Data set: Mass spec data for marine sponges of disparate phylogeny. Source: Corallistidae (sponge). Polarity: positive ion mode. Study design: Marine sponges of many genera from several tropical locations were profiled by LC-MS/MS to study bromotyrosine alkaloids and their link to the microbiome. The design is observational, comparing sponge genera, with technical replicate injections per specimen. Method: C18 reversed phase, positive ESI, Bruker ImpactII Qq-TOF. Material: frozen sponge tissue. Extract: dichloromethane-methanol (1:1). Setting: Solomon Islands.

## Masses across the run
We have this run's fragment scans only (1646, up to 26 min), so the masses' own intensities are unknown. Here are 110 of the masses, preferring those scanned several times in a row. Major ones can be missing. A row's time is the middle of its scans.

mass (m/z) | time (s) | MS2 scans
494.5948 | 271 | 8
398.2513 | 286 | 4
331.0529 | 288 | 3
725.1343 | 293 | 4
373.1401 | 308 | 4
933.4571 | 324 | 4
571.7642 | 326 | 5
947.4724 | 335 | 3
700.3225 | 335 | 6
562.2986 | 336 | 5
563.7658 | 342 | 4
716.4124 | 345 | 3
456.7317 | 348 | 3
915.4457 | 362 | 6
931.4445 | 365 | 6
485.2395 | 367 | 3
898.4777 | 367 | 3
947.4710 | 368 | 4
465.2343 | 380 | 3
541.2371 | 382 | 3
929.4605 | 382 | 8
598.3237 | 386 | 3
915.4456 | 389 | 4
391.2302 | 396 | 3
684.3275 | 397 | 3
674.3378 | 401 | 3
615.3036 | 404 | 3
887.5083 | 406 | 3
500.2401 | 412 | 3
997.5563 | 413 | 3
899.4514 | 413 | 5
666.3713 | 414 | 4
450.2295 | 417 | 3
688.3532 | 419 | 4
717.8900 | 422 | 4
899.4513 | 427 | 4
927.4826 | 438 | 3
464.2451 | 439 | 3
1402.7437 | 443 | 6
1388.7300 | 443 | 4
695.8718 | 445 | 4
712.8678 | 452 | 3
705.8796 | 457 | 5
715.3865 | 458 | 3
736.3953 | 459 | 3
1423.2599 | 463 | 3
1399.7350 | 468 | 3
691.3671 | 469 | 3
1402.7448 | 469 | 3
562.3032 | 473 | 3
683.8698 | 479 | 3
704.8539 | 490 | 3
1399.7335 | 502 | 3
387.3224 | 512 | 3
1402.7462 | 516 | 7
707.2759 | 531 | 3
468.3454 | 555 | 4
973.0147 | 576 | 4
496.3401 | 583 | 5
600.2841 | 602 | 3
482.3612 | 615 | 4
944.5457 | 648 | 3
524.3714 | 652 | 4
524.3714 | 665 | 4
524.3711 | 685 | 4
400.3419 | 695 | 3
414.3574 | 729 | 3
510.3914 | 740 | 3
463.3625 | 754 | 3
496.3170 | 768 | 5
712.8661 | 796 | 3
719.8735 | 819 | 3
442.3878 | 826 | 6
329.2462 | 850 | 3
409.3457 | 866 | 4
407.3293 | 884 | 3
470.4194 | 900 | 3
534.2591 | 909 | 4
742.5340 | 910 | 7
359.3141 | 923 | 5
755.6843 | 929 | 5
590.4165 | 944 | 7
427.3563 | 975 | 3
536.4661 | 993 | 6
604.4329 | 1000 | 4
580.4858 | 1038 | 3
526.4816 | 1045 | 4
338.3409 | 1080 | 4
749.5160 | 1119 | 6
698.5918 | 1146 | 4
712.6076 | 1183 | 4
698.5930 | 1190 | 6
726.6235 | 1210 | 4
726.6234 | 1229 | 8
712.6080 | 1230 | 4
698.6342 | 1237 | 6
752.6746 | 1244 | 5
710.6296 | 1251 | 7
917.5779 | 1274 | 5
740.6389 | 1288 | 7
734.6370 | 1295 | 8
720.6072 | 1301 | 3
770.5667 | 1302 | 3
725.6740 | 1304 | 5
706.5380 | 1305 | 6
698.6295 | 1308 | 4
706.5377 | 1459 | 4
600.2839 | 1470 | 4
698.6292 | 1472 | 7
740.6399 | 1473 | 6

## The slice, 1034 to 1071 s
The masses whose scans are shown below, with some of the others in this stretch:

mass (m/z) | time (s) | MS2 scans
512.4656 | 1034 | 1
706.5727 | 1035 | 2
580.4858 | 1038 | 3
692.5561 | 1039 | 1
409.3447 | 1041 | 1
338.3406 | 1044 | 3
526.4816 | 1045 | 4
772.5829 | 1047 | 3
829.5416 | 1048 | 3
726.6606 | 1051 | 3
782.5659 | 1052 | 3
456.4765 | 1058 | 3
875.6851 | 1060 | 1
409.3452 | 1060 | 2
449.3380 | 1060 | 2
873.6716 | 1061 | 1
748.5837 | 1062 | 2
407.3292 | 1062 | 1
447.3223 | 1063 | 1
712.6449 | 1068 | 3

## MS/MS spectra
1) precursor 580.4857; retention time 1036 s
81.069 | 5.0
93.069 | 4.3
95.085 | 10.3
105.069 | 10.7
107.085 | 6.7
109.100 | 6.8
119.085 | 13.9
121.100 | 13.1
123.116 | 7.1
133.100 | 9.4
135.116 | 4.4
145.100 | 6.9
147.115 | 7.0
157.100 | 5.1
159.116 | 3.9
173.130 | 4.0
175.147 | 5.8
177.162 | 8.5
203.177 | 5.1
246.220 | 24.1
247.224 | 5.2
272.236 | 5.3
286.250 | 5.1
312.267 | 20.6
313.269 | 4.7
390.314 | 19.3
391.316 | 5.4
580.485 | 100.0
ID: Small ions: 95.085 C7H11+, 93.069 C7H9+.

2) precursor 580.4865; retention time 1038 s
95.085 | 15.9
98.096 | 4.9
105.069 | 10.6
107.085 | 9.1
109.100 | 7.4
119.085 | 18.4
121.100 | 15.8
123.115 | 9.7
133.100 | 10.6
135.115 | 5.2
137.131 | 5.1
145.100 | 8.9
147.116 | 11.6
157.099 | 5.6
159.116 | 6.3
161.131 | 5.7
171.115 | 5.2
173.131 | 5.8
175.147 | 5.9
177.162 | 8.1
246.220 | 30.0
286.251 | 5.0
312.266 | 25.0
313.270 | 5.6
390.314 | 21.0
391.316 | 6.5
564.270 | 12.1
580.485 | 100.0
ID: Small ions: 98.096 C6H12N+. Formula candidates: C42H62N+, score 0.12.

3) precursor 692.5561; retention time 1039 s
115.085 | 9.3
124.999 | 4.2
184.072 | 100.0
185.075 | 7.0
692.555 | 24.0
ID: C38H79NO7P+; most likely C38H78NO7P as [M+H]+. No structure assigned. (p = 0.99).
Annotated peaks:
  692.555 = precursor
  184.072 = C5H15NO4P+
  124.999 = C2H6O4P+

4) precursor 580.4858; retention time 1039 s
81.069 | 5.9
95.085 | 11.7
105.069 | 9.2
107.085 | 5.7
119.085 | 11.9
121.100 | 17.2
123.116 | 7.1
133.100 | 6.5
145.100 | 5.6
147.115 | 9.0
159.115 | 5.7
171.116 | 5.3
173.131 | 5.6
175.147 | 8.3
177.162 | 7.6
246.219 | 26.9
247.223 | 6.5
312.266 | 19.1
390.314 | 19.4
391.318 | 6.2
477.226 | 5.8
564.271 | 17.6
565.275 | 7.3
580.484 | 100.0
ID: Small ions: 107.085 C8H11+. Formula candidates: C42H62N+, score 0.09.

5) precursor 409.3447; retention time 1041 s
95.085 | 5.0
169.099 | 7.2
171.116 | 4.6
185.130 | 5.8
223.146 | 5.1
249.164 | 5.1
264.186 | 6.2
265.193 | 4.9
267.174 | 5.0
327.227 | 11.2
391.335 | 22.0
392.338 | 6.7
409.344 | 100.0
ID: Composition C29H45O+; not identified further. (p = 0.93).
Annotated peaks:
  409.344 = precursor
  391.335 = C29H43+ loss of H2O
  267.174 = C19H23O+ loss of C10H22
  265.193 = C20H25+ loss of C9H20O
  223.146 = C17H19+ loss of C12H26O
  185.130 = C14H17+
  171.116 = C13H15+
  169.099 = C13H13+
  95.085 = C7H11+

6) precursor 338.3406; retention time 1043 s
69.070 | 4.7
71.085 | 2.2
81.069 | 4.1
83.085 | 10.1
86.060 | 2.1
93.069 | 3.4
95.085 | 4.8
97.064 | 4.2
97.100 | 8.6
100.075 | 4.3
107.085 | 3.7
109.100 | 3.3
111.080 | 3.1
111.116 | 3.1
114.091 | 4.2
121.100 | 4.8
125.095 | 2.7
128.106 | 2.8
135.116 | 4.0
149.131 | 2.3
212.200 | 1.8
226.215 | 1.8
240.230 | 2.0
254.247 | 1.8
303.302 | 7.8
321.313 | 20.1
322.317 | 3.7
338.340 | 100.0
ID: C22H44NO+; most likely C22H43NO as [M+H]+. No structure assigned. (p = 0.98). Likely class: Fatty Acyls.
Annotated peaks:
  338.340 = precursor
  321.313 = C22H41O+ loss of NH3
  303.302 = C22H39+ loss of H2O + NH3
  254.247 = C16H32NO+ loss of C6H12
  240.230 = C15H30NO+ loss of C7H14
  226.215 = C14H28NO+ loss of C8H16
  212.200 = C13H26NO+ loss of C9H18
  149.131 = C11H17+
  135.116 = C10H15+
  128.106 = C7H14NO+
  125.095 = C8H13O+
  121.100 = C9H13+
  114.091 = C6H12NO+
  111.116 = C8H15+
  111.080 = C7H11O+
  109.100 = C8H13+
  107.085 = C8H11+
  100.075 = C5H10NO+
  97.100 = C7H13+
  97.064 = C6H9O+
  95.085 = C7H11+
  93.069 = C7H9+
  86.060 = C4H8NO+
  83.085 = C6H11+
  81.069 = C6H9+
  71.085 = C5H11+
  69.070 = C5H9+

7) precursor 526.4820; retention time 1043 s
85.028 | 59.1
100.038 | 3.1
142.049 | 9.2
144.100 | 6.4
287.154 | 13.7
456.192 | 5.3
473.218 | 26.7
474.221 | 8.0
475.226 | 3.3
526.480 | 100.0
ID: Composition C32H64NO4+; not identified further. (p = 0.97). Likely class: Fatty Acyls.
Annotated peaks:
  526.480 = precursor
  144.100 = C7H14NO2+
  142.049 = C6H8NO3+
  100.038 = C4H6NO2+
  85.028 = C4H5O2+

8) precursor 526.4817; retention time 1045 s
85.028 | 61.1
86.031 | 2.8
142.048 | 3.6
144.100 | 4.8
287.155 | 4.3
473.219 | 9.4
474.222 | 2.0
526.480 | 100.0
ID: [M+H]+ of CAR 25:0, C32H63NO4 (rule-based lipid annotation).
Annotated peaks:
  526.480 = precursor
  144.100 = C7H14NO2+
  142.048 = C6H8NO3+
  85.028 = C4H5O2+

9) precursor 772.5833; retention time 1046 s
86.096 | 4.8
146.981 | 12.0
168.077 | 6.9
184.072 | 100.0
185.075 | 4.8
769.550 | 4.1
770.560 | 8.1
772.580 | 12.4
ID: C43H83NO8P+; most likely C43H82NO8P as [M+H]+. No structure assigned. (p = 0.97). Likely class: Glycerophospholipids.
Annotated peaks:
  772.580 = precursor
  184.072 = C5H15NO4P+
  168.077 = C5H15NO3P+
  86.096 = C5H12N+

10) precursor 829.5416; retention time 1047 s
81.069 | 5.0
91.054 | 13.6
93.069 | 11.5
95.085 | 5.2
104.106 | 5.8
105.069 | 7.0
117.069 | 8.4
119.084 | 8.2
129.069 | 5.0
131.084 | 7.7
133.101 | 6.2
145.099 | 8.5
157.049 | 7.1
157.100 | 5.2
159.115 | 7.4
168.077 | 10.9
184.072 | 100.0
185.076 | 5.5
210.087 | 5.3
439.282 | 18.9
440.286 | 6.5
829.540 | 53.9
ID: Small ions: 133.101 C10H13+, 104.106 C5H14NO+.

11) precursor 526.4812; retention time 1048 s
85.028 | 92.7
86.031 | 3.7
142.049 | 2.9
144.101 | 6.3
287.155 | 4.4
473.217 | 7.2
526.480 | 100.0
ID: Composition C32H64NO4+; not identified further. (p = 0.97).
Annotated peaks:
  526.480 = precursor
  144.101 = C7H14NO2+
  85.028 = C4H5O2+

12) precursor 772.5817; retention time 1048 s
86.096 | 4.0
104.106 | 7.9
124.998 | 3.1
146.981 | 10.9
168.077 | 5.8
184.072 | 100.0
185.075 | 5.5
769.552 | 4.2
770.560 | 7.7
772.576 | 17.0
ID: C43H83NO8P+; most likely C43H82NO8P as [M+H]+. No structure assigned. (p = 0.96).
Annotated peaks:
  772.576 = precursor
  184.072 = C5H15NO4P+
  168.077 = C5H15NO3P+
  104.106 = C5H14NO+
  86.096 = C5H12N+

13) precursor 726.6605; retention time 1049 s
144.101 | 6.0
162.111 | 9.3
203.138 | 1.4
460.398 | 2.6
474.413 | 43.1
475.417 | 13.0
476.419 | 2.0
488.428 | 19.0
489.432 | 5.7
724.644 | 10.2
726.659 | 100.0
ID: Ion C44H88NO6+; neutral C44H87NO6, RDBE 2; structure open.
Annotated peaks:
  726.659 = precursor
  488.428 = C28H58NO5+
  474.413 = C27H56NO5+
  460.398 = C26H54NO5+
  162.111 = C7H16NO3+
  144.101 = C7H14NO2+

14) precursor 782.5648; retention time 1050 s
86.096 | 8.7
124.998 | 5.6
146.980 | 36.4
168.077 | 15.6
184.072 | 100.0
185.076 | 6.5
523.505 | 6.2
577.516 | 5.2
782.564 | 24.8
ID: Composition C42H82NNaO8P+; not identified further. (p = 0.95).
Annotated peaks:
  782.564 = precursor
  523.505 = C34H67O3+
  146.980 = C2H5NaO4P+
  86.096 = C5H12N+

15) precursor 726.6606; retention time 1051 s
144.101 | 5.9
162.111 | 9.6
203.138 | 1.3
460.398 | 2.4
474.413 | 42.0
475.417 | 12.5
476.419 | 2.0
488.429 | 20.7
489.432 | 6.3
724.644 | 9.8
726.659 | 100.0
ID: Formula candidates: C44H88NO6+, score 0.77. If C44H88NO6+: assigned ions: 488.429 C28H58NO5+, 474.413 C27H56NO5+, 460.398 C26H54NO5+, 162.111 C7H16NO3+. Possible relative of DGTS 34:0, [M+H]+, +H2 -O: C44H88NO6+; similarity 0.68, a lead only.

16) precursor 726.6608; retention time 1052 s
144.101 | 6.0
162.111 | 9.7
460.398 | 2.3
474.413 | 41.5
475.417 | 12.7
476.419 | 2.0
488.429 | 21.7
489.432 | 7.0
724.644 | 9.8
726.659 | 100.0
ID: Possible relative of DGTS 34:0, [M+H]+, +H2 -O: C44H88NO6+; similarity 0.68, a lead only.

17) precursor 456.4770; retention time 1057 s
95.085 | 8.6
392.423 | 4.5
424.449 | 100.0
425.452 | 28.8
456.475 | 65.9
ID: Best ion formula, uncertain: C29H62NO2+. (p = 0.51).
Annotated peaks:
  456.475 = precursor
  424.449 = C28H58NO+ loss of CH4O
  392.423 = C27H54N+
  95.085 = C7H11+

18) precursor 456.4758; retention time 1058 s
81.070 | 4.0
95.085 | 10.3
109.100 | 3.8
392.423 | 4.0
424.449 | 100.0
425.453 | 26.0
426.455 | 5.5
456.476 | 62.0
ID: Best ion formula, uncertain: C29H62NO2+. (p = 0.51).
Annotated peaks:
  456.476 = precursor
  424.449 = C28H58NO+ loss of CH4O
  95.085 = C7H11+

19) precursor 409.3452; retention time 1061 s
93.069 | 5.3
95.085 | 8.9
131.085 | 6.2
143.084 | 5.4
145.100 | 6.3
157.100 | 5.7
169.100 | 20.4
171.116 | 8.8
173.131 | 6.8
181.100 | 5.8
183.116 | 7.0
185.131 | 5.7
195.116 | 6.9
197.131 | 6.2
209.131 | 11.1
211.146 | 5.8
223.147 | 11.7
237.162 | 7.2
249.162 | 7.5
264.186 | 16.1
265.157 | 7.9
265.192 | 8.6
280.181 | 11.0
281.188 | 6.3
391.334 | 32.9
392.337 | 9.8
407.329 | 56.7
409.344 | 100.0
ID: Composition C29H45O+; not identified further. (p = 0.93).
Annotated peaks:
  409.344 = precursor
  391.334 = C29H43+ loss of H2O
  281.188 = C20H25O+ loss of C9H20
  265.192 = C20H25+ loss of C9H20O
  237.162 = C18H21+ loss of C11H24O
  223.147 = C17H19+ loss of C12H26O
  211.146 = C16H19+ loss of C13H26O
  209.131 = C16H17+
  197.131 = C15H17+
  195.116 = C15H15+
  185.131 = C14H17+
  183.116 = C14H15+
  181.100 = C14H13+
  173.131 = C13H17+
  171.116 = C13H15+
  169.100 = C13H13+
  157.100 = C12H13+
  145.100 = C11H13+
  143.084 = C11H11+
  131.085 = C10H11+
  95.085 = C7H11+
  93.069 = C7H9+

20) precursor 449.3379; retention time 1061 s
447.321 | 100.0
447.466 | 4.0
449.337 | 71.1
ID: Best ion formula, uncertain: C29H46NaO2+. Another ion of the same compound would help confirm this.

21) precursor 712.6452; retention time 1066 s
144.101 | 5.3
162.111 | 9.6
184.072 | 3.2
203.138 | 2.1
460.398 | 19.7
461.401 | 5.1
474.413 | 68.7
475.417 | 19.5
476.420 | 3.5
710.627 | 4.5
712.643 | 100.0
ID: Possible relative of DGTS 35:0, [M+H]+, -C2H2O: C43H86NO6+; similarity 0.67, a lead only.

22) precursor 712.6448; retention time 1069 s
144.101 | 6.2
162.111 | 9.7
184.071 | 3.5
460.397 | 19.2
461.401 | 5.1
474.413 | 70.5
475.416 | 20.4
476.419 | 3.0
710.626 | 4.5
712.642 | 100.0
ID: Formula candidates: C43H86NO6+, score 0.67. If C43H86NO6+: peaks explained: 474.413 C27H56NO5+, 460.397 C26H54NO5+, 162.111 C7H16NO3+. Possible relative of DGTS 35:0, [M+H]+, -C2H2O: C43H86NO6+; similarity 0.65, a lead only.

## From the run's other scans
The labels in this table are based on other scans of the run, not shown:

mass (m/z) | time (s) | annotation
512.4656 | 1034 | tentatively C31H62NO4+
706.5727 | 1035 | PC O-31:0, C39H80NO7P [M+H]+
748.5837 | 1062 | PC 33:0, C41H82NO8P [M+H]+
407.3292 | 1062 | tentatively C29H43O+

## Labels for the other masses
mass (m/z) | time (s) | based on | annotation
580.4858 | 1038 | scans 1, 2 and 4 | unknown
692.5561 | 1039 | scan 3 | probably C38H78NO7P [M+H]+
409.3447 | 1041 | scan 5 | C29H45O+
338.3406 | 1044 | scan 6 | probably C22H43NO [M+H]+
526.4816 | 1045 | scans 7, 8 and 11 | CAR 25:0, C32H63NO4 [M+H]+
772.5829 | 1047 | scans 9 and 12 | probably C43H82NO8P [M+H]+
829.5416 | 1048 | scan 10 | unknown
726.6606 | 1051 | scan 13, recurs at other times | C44H88NO6+ (perhaps background, or a peak's tail)
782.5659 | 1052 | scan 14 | C42H82NNaO8P+
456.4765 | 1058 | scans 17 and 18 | tentatively C29H62NO2+
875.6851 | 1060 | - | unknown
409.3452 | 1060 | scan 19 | C29H45O+
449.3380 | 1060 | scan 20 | tentatively C29H46NaO2+
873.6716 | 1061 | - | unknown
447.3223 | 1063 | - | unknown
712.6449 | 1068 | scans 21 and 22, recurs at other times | unknown (perhaps background, or a peak's tail)